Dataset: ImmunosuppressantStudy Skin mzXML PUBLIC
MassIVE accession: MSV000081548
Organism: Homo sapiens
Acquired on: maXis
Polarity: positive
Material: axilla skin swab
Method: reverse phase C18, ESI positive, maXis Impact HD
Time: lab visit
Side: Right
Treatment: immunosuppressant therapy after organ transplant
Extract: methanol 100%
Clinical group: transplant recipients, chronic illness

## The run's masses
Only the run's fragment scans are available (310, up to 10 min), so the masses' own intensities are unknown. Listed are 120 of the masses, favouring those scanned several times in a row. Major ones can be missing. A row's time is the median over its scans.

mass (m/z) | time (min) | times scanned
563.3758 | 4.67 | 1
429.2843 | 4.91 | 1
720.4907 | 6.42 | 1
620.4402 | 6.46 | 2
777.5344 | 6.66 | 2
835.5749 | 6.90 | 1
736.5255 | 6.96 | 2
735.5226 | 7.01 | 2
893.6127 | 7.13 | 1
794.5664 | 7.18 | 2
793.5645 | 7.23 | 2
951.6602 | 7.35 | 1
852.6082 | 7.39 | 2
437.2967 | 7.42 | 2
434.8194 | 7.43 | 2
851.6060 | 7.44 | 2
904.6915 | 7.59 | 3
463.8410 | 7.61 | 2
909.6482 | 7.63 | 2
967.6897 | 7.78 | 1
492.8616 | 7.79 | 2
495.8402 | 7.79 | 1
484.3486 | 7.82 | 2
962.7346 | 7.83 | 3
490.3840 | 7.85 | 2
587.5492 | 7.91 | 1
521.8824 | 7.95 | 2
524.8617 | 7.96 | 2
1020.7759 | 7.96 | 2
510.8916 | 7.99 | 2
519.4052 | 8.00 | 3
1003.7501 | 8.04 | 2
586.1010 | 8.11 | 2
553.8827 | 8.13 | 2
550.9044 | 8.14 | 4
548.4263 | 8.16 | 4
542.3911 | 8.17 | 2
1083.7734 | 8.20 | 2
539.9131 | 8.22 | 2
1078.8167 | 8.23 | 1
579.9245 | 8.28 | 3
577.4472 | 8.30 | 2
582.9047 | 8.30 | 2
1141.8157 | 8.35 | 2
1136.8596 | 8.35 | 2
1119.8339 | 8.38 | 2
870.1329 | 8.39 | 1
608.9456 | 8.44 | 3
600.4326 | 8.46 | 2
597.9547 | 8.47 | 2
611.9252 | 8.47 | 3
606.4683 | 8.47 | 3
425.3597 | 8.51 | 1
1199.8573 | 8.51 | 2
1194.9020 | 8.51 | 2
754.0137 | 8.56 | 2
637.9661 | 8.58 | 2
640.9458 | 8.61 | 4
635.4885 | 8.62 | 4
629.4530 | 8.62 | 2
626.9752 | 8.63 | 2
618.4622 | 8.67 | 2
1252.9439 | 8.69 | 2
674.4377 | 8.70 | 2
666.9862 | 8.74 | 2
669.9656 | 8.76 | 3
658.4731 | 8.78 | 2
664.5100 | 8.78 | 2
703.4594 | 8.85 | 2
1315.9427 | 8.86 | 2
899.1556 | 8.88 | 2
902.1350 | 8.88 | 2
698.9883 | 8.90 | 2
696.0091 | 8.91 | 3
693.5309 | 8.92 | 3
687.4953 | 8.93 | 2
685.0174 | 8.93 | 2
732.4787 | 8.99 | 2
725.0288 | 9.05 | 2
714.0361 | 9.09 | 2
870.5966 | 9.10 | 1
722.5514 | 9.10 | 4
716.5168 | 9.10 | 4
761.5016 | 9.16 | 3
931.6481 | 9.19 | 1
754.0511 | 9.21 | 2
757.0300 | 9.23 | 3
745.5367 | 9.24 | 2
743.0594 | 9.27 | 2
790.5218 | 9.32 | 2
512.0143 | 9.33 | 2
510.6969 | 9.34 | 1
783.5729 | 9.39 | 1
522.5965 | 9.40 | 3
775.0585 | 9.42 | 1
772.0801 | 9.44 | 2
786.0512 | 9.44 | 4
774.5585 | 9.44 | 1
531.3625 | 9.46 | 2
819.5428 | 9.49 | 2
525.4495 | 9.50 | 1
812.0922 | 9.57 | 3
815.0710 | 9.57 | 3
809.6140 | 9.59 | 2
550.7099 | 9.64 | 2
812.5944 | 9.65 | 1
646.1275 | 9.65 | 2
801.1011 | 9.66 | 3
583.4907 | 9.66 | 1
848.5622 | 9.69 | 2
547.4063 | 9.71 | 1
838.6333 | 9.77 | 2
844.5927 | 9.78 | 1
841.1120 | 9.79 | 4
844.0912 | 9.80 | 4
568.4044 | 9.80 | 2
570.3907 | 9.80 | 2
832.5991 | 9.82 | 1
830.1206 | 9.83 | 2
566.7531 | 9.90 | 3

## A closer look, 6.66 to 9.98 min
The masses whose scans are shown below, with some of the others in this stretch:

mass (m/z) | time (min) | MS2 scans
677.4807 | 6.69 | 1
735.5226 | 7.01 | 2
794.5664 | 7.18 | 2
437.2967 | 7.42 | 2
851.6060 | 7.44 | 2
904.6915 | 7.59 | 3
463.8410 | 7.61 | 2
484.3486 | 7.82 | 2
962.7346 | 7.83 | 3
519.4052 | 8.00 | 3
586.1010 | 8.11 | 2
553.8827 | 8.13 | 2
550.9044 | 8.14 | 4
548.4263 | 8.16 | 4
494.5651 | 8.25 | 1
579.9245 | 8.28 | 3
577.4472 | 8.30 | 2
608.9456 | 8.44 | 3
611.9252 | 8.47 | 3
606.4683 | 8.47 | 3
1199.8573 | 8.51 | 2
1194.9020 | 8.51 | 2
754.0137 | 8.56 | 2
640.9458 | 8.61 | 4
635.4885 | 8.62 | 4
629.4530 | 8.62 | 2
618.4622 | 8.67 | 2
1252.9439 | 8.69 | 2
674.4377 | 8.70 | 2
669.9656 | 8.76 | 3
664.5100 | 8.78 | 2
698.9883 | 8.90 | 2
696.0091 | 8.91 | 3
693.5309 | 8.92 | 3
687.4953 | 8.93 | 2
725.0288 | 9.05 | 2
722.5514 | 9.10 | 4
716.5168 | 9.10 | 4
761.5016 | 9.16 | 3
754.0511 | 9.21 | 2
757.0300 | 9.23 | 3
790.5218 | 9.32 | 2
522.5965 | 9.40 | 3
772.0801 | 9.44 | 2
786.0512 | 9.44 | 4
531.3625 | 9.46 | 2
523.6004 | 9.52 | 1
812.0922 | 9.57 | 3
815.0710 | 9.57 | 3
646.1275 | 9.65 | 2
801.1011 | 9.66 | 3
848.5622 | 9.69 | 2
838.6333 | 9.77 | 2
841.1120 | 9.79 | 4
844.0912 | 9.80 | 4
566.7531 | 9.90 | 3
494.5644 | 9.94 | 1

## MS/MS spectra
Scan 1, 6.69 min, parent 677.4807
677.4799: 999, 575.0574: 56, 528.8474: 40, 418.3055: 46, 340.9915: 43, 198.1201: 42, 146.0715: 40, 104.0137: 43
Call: Ion formula C34H70NaO11+; adduct and structure open. Another ion of the same compound would help confirm this.

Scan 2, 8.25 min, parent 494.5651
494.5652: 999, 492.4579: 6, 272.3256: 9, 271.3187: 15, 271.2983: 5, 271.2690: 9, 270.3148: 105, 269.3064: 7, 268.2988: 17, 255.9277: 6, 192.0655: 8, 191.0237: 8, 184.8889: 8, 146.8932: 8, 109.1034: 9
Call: Ion formula C34H72N+; adduct and structure open. Confidence 0.94.
Fragment ions:
  268.2988 = C18H38N+
  270.3148 = C18H40N+
  494.5652 = C34H72N+ precursor

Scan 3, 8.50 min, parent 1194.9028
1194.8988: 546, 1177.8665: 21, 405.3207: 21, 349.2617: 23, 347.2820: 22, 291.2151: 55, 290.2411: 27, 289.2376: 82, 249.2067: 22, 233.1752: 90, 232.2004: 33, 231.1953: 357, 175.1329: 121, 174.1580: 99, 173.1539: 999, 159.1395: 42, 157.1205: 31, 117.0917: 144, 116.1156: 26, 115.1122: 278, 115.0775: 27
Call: Low-mass fragments fit 117.0917 C6H13O2+, 115.1122 C7H15O+.

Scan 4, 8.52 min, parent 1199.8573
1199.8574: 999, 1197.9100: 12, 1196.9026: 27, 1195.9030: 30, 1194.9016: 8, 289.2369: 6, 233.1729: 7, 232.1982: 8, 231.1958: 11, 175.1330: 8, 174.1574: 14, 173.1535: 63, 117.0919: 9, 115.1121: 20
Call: Low-mass fragments fit 117.0919 C6H13O2+, 115.1121 C7H15O+.

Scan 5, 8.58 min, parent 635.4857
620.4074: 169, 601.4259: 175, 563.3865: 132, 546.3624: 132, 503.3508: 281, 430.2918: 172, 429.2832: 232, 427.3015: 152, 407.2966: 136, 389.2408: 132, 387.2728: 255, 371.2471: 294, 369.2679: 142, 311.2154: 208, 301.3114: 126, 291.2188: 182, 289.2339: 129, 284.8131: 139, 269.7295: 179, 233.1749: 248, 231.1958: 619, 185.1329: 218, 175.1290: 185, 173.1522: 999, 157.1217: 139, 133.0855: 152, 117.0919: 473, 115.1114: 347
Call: Ion formula probably C38H67O7+. A better scan would help confirm this.

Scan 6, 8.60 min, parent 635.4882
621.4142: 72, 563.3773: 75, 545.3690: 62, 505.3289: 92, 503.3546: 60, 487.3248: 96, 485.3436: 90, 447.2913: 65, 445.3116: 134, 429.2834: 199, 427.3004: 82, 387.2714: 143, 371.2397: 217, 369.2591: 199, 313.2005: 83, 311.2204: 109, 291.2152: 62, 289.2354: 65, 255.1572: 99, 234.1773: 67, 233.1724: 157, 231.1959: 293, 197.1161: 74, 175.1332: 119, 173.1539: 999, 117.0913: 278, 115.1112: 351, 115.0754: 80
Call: Ion formula probably C38H67O7+. A better scan would help confirm this. Confidence 0.79.
Fragment ions:
  115.0754 = C6H11O2+
  115.1112 = C7H15O+
  117.0913 = C6H13O2+
  197.1161 = C11H17O3+
  231.1959 = C13H27O3+
  291.2152 = C15H31O5+
  311.2204 = C18H31O4+
  313.2005 = C17H29O5+

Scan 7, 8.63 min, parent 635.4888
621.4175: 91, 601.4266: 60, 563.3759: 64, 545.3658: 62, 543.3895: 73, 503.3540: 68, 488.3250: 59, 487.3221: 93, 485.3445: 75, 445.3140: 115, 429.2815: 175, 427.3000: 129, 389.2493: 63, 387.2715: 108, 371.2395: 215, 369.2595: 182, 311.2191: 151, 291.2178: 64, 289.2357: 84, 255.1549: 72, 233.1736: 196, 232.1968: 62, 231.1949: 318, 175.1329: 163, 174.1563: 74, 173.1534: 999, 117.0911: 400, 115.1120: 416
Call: Ion formula probably C38H67O7+. A better scan would help confirm this. Confidence 0.83.
Fragment ions:
  115.1120 = C7H15O+
  117.0911 = C6H13O2+
  231.1949 = C13H27O3+
  233.1736 = C12H25O4+
  289.2357 = C16H33O4+
  291.2178 = C15H31O5+
  445.3140 = C24H45O7+
  485.3445 = C27H49O7+

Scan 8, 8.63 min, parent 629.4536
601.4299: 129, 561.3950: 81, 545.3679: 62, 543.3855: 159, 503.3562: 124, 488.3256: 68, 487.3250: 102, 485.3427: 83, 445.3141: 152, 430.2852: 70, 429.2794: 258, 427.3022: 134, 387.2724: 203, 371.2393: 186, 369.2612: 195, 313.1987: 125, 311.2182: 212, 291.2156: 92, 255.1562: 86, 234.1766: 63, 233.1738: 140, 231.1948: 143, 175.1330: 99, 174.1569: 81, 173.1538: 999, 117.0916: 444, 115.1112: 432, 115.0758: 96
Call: Low-mass fragments fit 117.0916 C6H13O2+, 115.0758 C6H11O2+.

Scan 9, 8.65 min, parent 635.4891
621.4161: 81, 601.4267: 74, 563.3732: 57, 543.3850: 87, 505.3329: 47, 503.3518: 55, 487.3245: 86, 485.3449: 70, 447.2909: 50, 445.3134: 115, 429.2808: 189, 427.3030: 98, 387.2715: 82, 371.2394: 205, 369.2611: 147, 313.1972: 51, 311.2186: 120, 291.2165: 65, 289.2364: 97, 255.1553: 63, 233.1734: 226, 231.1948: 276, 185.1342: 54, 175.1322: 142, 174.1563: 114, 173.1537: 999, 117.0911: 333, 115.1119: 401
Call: Ion formula probably C38H67O7+. A better scan would help confirm this. Confidence 0.84.
Fragment ions:
  115.1119 = C7H15O+
  117.0911 = C6H13O2+
  231.1948 = C13H27O3+
  233.1734 = C12H25O4+
  289.2364 = C16H33O4+
  291.2165 = C15H31O5+
  313.1972 = C24H25+
  427.3030 = C24H43O6+
  445.3134 = C24H45O7+
  485.3449 = C27H49O7+

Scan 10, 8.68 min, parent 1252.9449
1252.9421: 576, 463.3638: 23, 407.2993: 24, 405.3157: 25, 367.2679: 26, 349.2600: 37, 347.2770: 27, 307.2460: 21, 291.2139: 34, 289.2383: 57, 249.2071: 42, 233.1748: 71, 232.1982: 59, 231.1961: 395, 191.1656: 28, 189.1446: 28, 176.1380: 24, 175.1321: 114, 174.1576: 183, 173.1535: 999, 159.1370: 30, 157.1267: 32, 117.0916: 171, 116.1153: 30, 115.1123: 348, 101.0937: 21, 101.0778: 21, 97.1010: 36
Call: Low-mass fragments fit 117.0916 C6H13O2+, 115.1123 C7H15O+.

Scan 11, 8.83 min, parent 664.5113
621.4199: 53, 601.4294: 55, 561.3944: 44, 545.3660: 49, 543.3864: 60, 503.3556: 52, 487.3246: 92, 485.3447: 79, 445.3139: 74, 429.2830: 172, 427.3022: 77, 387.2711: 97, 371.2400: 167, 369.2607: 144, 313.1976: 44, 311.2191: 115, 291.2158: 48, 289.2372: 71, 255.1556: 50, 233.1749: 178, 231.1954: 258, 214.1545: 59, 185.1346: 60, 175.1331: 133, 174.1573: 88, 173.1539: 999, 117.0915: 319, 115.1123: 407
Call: Low-mass fragments fit 117.0915 C6H13O2+, 115.1123 C7H15O+.

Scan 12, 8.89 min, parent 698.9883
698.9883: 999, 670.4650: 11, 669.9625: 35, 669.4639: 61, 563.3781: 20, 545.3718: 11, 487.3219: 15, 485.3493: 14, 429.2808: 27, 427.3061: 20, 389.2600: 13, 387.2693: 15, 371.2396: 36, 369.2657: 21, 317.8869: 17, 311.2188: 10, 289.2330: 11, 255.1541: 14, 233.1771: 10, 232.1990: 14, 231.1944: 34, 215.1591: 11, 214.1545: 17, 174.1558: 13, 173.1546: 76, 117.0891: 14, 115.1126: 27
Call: Low-mass fragments fit 115.1126 C7H15O+.

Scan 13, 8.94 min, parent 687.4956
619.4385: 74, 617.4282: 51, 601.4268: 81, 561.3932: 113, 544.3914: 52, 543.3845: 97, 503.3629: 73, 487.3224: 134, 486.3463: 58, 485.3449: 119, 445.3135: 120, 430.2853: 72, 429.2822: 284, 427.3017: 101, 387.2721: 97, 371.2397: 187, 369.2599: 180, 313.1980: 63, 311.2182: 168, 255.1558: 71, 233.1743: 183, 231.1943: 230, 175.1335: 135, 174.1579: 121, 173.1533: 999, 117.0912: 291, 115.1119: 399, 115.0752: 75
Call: Formula candidates: C37H71N2O7S+ 0.09.

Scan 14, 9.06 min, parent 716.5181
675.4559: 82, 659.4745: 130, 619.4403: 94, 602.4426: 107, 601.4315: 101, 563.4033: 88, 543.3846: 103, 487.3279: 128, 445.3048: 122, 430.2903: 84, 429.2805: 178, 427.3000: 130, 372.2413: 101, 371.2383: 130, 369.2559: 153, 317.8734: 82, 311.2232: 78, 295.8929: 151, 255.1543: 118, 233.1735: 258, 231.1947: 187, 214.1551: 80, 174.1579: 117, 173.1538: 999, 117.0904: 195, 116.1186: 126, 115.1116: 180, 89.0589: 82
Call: Low-mass fragments fit 116.1186 C5H14N3+, 89.0589 C4H9O2+.

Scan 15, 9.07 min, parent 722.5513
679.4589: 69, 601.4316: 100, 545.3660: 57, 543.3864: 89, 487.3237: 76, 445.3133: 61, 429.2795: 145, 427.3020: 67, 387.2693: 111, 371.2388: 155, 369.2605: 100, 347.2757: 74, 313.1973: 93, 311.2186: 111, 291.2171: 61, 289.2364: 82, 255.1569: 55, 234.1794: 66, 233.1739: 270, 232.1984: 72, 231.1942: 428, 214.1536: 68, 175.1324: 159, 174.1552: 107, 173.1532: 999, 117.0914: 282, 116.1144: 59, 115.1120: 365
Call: Low-mass fragments fit 117.0914 C6H13O2+. Formula candidates: C37H76N3O10+ 0.11.

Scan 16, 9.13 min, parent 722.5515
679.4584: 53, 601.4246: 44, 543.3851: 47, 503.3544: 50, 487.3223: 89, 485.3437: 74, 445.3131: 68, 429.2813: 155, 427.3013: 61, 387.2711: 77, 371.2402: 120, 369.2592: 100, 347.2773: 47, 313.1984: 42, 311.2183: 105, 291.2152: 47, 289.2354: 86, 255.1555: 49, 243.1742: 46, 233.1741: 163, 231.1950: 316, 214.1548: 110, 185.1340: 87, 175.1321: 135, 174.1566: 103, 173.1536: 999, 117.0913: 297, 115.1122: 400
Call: Low-mass fragments fit 115.1122 C7H15O+. Formula candidates: C37H76N3O10+ 0.09.

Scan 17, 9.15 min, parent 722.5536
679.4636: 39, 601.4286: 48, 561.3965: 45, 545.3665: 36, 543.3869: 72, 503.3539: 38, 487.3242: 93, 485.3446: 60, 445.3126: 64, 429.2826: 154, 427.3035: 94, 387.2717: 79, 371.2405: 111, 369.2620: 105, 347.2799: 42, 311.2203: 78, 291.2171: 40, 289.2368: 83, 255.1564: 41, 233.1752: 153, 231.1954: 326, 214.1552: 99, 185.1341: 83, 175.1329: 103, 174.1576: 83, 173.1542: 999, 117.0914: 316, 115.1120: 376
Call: Low-mass fragments fit 117.0914 C6H13O2+. Formula candidates: C42H76NO8+ 0.42.

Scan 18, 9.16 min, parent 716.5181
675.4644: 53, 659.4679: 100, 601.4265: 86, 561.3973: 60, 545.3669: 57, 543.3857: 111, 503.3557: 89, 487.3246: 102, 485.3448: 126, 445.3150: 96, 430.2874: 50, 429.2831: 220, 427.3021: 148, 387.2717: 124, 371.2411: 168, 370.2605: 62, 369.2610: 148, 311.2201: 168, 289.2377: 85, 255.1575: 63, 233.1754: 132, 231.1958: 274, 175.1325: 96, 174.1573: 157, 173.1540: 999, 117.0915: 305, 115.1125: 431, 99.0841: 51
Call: Low-mass fragments fit 117.0915 C6H13O2+, 115.1125 C7H15O+.

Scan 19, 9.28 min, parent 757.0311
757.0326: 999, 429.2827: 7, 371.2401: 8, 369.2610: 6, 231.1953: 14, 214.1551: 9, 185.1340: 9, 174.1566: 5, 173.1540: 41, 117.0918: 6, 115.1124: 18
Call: Low-mass fragments fit 117.0918 C6H13O2+, 115.1124 C7H15O+.

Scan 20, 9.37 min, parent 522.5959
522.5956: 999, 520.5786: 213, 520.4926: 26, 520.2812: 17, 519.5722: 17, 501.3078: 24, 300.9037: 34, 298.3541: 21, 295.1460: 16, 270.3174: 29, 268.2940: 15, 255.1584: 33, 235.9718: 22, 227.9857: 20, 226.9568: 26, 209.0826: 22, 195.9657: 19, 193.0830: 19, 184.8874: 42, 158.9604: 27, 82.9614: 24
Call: Ion formula probably C36H76N+.

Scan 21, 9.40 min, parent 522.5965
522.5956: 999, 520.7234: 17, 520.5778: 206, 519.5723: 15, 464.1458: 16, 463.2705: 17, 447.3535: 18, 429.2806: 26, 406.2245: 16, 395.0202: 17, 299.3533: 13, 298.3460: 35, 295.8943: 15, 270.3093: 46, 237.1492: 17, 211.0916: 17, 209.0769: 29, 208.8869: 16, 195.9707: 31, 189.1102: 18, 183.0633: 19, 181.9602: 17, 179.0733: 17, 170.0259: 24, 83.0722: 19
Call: Ion formula probably C36H76N+.

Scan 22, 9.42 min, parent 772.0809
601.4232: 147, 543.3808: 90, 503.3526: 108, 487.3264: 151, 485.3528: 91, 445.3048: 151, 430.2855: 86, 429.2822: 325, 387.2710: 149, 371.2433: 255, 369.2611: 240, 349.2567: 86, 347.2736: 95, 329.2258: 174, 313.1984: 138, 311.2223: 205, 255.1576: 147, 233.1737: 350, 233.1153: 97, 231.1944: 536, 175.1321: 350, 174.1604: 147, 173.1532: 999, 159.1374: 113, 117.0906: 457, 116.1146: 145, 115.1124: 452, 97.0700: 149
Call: Low-mass fragments fit 174.1604 C8H20N3O+, 115.1124 C7H15O+.

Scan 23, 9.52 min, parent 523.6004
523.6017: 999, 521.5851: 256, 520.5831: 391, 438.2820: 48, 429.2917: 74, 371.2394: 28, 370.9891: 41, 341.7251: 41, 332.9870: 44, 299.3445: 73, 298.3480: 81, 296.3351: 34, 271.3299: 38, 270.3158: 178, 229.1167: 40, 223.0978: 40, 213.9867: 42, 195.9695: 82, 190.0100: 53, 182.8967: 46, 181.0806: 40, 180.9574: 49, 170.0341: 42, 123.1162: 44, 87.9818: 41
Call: Ion formula C36H76N+; adduct and structure open. What was isolated is the M+1 isotope of that ion.

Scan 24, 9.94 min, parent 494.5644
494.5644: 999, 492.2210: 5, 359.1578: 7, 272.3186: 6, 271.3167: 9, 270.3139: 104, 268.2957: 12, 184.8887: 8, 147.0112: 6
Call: Ion formula C34H72N+; adduct and structure open. Confidence 0.93. Likely class: Organonitrogen compounds.
Fragment ions:
  270.3139 = C18H40N+
  494.5644 = C34H72N+ precursor

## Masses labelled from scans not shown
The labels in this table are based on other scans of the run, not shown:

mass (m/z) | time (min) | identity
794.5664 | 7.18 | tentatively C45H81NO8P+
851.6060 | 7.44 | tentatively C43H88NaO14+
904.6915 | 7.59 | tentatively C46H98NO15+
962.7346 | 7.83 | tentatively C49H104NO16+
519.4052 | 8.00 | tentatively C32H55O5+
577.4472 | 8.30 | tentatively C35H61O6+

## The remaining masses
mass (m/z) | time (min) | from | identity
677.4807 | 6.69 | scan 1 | probably C34H70NaO11+
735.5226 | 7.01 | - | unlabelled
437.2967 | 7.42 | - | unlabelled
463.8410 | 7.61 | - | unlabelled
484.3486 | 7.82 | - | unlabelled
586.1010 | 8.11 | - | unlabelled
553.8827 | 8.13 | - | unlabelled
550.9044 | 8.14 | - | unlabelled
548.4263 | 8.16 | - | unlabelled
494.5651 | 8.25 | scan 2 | C34H72N+
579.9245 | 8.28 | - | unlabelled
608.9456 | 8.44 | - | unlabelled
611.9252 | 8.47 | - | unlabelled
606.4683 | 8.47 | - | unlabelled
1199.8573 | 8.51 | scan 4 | unlabelled
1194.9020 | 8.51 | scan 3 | unlabelled
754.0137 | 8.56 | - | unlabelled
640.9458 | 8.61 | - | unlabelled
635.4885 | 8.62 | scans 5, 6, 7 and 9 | tentatively C38H67O7+
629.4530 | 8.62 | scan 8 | unlabelled
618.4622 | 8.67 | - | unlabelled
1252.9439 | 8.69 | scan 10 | unlabelled
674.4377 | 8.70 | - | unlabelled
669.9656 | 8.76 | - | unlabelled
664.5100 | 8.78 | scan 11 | unlabelled
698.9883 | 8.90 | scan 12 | unlabelled
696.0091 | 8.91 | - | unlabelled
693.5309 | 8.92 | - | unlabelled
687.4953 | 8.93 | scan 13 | unlabelled
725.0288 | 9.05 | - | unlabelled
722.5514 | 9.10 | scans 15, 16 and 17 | unlabelled
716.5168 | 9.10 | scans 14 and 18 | unlabelled
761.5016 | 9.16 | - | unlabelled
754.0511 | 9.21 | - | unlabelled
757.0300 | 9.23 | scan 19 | unlabelled
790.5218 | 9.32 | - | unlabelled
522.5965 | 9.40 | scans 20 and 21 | tentatively C36H76N+
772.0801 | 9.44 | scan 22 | unlabelled
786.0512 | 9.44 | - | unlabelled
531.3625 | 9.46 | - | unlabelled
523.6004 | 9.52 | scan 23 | perhaps an isotope peak of C36H76N+
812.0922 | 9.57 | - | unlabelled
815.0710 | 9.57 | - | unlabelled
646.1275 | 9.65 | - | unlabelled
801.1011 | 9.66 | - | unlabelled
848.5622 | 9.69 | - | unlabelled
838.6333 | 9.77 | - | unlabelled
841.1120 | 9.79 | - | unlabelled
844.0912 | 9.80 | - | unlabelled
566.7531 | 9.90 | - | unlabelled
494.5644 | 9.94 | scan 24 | C34H72N+